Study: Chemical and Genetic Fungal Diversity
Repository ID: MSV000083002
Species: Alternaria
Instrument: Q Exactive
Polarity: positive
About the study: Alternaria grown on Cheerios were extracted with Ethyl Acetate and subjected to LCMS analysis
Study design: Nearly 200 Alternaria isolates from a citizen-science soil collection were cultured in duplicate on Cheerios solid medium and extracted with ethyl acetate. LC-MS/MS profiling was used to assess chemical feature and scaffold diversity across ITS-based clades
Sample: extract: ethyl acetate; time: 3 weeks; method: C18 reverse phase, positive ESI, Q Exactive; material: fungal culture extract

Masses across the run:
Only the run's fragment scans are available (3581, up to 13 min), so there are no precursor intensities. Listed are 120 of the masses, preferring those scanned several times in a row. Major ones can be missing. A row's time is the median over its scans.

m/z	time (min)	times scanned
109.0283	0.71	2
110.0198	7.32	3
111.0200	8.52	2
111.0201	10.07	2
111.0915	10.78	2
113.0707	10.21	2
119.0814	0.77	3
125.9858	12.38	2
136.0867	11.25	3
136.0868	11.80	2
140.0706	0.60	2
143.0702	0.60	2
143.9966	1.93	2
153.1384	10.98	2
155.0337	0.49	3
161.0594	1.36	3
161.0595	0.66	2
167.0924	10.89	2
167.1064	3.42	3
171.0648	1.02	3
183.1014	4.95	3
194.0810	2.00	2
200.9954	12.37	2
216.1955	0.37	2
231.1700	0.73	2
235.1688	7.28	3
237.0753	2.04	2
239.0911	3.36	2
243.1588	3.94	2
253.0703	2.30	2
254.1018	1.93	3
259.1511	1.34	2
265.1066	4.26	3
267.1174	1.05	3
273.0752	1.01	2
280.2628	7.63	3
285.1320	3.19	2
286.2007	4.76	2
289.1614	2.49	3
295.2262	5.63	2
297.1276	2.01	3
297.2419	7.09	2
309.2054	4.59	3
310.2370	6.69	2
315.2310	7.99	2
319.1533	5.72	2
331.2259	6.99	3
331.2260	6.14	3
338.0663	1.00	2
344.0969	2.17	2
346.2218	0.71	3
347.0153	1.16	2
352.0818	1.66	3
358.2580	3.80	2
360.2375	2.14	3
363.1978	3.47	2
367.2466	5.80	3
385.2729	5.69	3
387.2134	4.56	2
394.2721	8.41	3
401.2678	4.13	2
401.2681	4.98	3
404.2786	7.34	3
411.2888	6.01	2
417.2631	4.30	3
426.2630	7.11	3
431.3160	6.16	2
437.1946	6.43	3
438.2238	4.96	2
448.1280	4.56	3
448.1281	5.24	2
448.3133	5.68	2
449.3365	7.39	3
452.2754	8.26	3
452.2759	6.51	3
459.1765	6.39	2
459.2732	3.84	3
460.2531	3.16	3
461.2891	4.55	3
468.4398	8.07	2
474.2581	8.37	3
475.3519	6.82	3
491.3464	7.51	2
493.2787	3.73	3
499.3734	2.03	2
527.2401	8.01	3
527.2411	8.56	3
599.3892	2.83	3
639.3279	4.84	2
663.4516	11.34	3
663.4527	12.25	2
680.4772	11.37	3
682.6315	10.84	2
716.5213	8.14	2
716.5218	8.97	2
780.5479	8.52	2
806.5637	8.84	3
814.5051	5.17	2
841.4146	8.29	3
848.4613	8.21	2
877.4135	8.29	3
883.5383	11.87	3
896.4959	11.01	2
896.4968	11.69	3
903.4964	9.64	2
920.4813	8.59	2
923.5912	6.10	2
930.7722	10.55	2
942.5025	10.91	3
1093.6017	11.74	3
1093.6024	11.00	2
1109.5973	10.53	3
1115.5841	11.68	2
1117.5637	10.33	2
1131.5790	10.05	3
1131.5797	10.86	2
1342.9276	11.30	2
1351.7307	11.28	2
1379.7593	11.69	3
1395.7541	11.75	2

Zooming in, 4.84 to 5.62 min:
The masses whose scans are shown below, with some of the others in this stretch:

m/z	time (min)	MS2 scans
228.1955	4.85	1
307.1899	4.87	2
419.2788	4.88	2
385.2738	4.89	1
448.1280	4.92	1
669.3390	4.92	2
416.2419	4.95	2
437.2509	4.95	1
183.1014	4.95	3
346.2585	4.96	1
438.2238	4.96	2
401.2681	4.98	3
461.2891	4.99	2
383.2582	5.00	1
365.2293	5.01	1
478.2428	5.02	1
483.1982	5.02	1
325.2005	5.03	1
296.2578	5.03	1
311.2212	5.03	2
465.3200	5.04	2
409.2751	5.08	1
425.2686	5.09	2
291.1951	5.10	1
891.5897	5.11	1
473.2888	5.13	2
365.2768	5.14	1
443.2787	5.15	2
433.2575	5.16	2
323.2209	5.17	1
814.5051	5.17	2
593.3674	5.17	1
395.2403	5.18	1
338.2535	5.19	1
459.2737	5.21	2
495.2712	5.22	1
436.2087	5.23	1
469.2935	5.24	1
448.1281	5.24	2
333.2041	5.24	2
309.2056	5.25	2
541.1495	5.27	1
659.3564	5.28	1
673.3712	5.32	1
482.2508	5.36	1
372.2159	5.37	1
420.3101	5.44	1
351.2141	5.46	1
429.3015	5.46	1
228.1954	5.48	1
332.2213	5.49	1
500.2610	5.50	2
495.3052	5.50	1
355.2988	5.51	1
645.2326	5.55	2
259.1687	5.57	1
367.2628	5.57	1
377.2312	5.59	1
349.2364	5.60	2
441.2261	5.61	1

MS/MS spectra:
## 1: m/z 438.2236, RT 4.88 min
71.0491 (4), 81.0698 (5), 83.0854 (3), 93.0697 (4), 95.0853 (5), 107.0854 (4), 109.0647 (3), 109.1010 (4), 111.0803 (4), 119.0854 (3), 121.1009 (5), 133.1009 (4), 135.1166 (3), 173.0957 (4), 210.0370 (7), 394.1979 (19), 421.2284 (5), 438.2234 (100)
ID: Ion C24H33NNaO5+, likely [M+Na]+ of C24H33NO5; structure open. (p = 0.75)

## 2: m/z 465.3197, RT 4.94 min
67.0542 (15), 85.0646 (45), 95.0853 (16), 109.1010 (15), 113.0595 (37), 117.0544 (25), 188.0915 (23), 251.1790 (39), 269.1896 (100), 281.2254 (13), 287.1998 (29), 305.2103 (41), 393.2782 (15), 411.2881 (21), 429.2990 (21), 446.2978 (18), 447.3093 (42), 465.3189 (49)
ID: Losses from the precursor: H2O to 447.3093, 2 H2O to 429.2990, 3 H2O to 411.2881. Ion C27H45O6+, likely [M+H]+ of C27H44O6; structure open. (p = 0.80)

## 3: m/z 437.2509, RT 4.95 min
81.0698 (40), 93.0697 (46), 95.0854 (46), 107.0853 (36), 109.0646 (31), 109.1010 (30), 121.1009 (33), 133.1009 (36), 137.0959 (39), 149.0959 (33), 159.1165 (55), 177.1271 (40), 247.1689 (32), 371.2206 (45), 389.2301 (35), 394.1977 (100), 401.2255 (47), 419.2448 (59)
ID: Low-mass fragments fit 159.1165 C12H15+, 137.0959 C9H13O+, 95.0854 C7H11+, 93.0697 C7H9+, 81.0698 C6H9+. No formula scored well. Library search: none.

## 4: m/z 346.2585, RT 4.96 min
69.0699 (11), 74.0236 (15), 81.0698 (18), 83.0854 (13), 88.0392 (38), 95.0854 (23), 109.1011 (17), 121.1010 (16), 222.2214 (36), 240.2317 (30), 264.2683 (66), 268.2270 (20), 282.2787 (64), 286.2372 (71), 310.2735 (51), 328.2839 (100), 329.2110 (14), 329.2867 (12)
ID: Losses from the precursor: C2H4O2 to 286.2372. Fragment formulas: 286.2372 C16H32NO3+, 240.2317 C15H30NO+, 222.2214 C15H28N+, 88.0392 C3H6NO2+. Ion C18H36NO5+, likely [M+H]+ of C18H35NO5; structure open. (p = 0.87)

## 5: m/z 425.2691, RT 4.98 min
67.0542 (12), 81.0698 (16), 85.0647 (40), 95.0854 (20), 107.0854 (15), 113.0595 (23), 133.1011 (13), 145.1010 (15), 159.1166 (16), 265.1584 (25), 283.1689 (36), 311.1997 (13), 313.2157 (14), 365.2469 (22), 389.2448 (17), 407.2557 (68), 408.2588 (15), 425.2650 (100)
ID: Low-mass fragments fit 159.1166 C12H15+, 113.0595 C6H9O2+, 95.0854 C7H11+, 85.0647 C5H9O+, 81.0698 C6H9+. No formula scored well. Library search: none.

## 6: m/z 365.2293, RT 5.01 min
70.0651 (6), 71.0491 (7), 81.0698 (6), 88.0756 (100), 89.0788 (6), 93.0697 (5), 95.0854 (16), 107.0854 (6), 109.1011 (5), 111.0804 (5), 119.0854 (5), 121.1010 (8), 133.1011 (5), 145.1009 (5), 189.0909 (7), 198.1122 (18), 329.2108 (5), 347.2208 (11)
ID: Best ion formula, uncertain: C19H34NaO5+. This ion alone may not settle the call. Some main peaks are unassigned, so the spectrum may be mixed.

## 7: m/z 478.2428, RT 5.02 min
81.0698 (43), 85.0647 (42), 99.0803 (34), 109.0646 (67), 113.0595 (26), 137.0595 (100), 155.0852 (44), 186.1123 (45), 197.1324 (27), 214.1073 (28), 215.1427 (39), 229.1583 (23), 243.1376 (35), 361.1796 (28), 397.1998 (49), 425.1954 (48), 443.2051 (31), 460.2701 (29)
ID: Composition C25H36NO8+; not identified further. (p = 0.96)

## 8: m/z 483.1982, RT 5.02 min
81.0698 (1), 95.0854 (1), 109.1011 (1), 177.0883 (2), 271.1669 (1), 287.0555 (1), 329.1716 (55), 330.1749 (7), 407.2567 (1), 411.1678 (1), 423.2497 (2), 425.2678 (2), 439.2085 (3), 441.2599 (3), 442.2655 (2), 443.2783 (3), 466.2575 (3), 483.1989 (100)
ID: Peaks explained: 439.2085 C24H32NaO6+, 329.1716 C18H26NaO4+. Ion C25H32NaO8+, likely [M+Na]+ of C25H32O8; structure open. (p = 0.93)

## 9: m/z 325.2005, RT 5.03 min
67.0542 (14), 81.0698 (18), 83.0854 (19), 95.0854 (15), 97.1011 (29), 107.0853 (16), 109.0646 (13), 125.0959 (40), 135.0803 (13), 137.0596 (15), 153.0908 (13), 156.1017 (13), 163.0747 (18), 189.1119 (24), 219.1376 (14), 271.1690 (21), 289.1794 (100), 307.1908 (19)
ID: Losses from the precursor: H2O to 307.1908, 2 H2O to 289.1794, 3 H2O to 271.1690. Ion C18H29O5+, likely [M+H]+ of C18H28O5; structure open. (p = 0.82)

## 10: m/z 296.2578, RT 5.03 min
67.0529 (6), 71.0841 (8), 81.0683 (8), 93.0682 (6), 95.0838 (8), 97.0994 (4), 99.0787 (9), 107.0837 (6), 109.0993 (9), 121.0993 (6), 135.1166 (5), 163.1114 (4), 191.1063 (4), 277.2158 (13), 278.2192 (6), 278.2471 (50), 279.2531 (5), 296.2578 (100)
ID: Losses from the precursor: H2O to 278.2471. Composition C18H34NO2+; not identified further. This scan alone may not settle the call.

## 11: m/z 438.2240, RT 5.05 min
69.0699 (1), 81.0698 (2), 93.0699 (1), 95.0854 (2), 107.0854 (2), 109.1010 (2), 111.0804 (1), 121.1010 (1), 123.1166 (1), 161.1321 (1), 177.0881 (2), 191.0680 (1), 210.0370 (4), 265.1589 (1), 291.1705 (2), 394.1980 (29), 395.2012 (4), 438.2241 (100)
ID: Peaks explained: 394.1980 C22H29NNaO4+, 210.0370 C7H9NNaO5+, 177.0881 C9H14NaO2+. Ion C24H33NNaO5+, likely [M+Na]+ of C24H33NO5; structure open. (p = 0.90)

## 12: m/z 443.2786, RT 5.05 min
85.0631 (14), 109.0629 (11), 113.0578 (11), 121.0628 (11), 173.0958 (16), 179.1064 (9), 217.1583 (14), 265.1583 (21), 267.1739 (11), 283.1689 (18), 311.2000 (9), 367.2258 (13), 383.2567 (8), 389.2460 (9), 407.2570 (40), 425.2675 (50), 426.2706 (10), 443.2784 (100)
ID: Losses from the precursor: H2O to 425.2675, 2 H2O to 407.2570, 3 H2O to 389.2460, C2H4O2 to 383.2567. Ion C27H39O5+, likely [M+H]+ of C27H38O5; structure open. (p = 0.81).
Candidates for C27H38O5 [M+H]+, with the chance of each:
  CC1CCC2(OC1)OC1CC3C4CC=C5CC(=O)CCC5(C)C4CC(=O)C3(C)C1(O)C2C: 0.13
  none of these: 0.87

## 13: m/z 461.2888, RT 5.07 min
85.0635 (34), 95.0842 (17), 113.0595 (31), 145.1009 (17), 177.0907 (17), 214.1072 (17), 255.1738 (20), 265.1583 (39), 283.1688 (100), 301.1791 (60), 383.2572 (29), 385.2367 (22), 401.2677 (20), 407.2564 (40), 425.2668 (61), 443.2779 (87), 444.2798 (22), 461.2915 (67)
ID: Losses from the precursor: H2O to 443.2779, 2 H2O to 425.2668, 3 H2O to 407.2564, C2H4O2 to 401.2677. Fragment formulas: 443.2779 C27H39O5+, 425.2668 C27H37O4+, 301.1791 C19H25O3+, 283.1688 C19H23O2+. Ion C27H41O6+, likely [M+H]+ of C27H40O6; structure open. (p = 0.72)

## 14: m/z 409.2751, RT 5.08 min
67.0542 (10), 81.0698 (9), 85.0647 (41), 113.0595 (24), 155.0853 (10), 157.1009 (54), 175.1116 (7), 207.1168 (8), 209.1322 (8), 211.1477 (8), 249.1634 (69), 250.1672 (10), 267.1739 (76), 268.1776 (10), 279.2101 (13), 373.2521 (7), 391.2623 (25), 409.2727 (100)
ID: Low-mass fragments fit 157.1009 C12H13+, 155.0853 C12H11+, 113.0595 C6H9O2+, 85.0647 C5H9O+, 67.0542 C5H7+. No formula scored well. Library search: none.

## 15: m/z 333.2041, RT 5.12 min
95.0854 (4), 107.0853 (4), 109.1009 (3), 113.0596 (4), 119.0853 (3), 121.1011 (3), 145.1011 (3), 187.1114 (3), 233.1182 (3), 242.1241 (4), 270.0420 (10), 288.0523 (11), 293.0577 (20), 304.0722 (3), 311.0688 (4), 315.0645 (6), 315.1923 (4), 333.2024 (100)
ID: Best ion formula, uncertain: C18H30NaO4+. This scan alone may not settle the call.

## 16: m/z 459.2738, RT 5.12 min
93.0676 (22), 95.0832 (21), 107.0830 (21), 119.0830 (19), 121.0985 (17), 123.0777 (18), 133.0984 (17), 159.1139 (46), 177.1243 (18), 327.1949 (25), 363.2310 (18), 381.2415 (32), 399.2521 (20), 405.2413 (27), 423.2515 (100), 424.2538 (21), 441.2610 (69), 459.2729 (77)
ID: Losses from the precursor: 3 H2O to 405.2413, C2H4O2 to 399.2521. Composition C27H39O6+; not identified further. This scan alone may not settle the call. Some main peaks are unassigned, so the spectrum may be mixed.

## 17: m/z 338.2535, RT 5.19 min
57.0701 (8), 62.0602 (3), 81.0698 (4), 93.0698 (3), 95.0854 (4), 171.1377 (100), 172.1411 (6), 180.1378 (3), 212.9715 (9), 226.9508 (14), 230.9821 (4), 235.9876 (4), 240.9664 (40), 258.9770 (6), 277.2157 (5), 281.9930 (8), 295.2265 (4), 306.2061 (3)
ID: Peaks explained: 171.1377 C10H19O2+, 95.0854 C7H11+, 57.0701 C4H9+. Best ion formula, uncertain: C16H36NO6+. (p = 0.65).
Candidates for C16H32O6 [M+NH4]+, with the chance of each:
  CCCCC(CC)C(=O)OCCOCCOCCOCCO: 0.38
  none of these: 0.62

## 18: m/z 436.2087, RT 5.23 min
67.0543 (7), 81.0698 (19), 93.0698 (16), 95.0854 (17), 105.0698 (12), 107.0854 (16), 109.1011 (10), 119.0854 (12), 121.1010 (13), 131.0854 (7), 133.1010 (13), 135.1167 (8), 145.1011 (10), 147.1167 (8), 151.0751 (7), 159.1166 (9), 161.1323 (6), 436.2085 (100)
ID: Composition C24H31NNaO5+; not identified further. This ion alone may not settle the call. (p = 0.92)

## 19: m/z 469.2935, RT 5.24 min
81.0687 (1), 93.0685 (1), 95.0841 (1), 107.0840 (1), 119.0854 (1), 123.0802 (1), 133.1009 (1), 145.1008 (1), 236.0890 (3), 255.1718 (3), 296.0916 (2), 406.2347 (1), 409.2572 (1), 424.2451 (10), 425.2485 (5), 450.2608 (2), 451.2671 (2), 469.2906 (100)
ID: Low-mass fragments fit 145.1008 C11H13+, 133.1009 C10H13+, 123.0802 C8H11O+, 119.0854 C9H11+. No formula scored well. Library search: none.

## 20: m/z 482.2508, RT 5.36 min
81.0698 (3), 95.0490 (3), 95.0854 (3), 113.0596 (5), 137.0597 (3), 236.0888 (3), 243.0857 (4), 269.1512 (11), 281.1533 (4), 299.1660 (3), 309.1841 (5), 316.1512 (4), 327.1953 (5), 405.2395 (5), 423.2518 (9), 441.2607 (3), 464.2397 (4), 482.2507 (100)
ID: Composition C26H37NNaO6+; not identified further. This ion alone may not settle the call. (p = 0.93)

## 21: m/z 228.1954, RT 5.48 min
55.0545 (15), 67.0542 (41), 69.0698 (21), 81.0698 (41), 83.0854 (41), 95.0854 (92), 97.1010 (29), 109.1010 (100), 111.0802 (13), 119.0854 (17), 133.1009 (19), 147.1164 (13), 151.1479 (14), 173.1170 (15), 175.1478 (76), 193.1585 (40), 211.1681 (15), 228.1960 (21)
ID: Composition C13H26NO2+; not identified further. (p = 1.00) Class: Fatty Acyls.

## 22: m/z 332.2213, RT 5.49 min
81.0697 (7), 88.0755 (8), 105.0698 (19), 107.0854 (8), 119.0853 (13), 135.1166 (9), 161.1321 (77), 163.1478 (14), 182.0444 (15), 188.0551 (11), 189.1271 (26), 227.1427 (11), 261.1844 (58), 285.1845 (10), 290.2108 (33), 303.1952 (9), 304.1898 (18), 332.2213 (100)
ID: Composition C20H30NO3+; not identified further. (p = 0.98)

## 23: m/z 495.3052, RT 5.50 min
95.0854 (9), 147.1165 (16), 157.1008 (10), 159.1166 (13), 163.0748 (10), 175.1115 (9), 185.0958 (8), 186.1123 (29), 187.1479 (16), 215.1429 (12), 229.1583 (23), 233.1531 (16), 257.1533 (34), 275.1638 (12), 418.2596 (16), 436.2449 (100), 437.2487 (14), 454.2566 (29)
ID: Fragments: 257.1533 C17H21O2+, 229.1583 C16H21O+, 186.1123 C9H16NO3+. Ion C26H43N2O7+, likely [M+NH4]+ of C26H39NO7; structure open. (p = 0.90)

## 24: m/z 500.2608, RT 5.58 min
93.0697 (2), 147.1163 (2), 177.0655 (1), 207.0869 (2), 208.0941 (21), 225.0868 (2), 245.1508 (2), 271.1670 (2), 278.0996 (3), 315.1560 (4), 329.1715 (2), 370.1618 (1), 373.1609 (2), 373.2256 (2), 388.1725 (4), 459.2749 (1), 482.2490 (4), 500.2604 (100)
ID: Appears at about the same time as scan 23, and the two masses fit one molecule, C26H39NO7, as [M+NH4]+ there and [M+Na]+ here. That would make the ion C26H39NNaO7+.

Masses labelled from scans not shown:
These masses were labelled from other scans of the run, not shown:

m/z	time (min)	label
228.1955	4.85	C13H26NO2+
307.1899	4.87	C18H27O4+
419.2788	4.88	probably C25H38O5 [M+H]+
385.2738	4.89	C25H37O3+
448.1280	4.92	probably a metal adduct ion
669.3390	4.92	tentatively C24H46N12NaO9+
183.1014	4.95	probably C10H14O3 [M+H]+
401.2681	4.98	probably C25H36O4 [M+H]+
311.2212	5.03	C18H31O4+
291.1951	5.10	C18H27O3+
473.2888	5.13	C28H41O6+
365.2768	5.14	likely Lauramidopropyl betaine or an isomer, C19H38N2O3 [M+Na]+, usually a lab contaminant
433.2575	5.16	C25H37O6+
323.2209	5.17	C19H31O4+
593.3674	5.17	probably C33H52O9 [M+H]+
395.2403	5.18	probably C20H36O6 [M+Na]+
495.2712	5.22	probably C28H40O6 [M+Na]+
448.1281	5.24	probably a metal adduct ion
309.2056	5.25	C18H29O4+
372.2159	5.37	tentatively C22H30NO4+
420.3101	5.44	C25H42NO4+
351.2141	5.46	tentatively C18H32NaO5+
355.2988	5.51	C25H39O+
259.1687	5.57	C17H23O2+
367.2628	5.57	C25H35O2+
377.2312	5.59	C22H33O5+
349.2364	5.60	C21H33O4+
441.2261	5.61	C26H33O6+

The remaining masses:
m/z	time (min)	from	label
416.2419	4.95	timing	probably [M+H]+ of the molecule that gives 438.2238 (C24H33NO5)
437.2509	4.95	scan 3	unassigned
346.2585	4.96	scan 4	probably C18H35NO5 [M+H]+
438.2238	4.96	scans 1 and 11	probably C24H33NO5 [M+Na]+
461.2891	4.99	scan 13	probably C27H40O6 [M+H]+
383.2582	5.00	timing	probably [M+H-H2O]+ of the molecule that gives 401.2681 (C25H36O4)
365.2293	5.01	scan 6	tentatively C19H34NaO5+ (the spectrum may be mixed)
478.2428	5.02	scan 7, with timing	probably [M+NH4]+ of the molecule that gives 483.1982 (C25H32O8)
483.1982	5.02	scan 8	probably C25H32O8 [M+Na]+
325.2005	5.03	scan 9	probably C18H28O5 [M+H]+
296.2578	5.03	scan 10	probably C18H34NO2+
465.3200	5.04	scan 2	probably C27H44O6 [M+H]+
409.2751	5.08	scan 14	unassigned
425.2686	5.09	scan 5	unassigned
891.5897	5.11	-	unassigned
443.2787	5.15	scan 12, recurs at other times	probably C27H38O5 [M+H]+ (perhaps background, or a peak's tail)
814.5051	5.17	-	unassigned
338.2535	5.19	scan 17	tentatively C16H36NO6+
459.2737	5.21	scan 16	probably C27H39O6+ (the spectrum may be mixed)
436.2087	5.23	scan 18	probably C24H31NNaO5+
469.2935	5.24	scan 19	unassigned
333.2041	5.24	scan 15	tentatively C18H30NaO4+
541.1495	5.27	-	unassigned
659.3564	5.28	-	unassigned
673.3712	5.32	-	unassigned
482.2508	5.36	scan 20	probably C26H37NNaO6+
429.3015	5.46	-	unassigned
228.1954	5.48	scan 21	C13H26NO2+
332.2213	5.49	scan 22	C20H30NO3+
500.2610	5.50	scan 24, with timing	probably [M+Na]+ of the molecule that gives 495.3052 (C26H39NO7)
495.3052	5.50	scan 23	probably C26H39NO7 [M+NH4]+
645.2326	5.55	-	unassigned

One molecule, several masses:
- At 4.96 min, 2 masses probably come from one molecule, C24H33NO5: 438.2238 [M+Na]+ and 416.2419 [M+H]+.
- At 4.98 min, 2 masses probably come from one molecule, C25H36O4: 401.2681 [M+H]+ and 383.2582 [M+H-H2O]+.
- At 5.02 min, 2 masses probably come from one molecule, C25H32O8: 483.1982 [M+Na]+ and 478.2428 [M+NH4]+.
- At 5.50 min, 2 masses probably come from one molecule, C26H39NO7: 495.3052 [M+NH4]+ and 500.2610 [M+Na]+.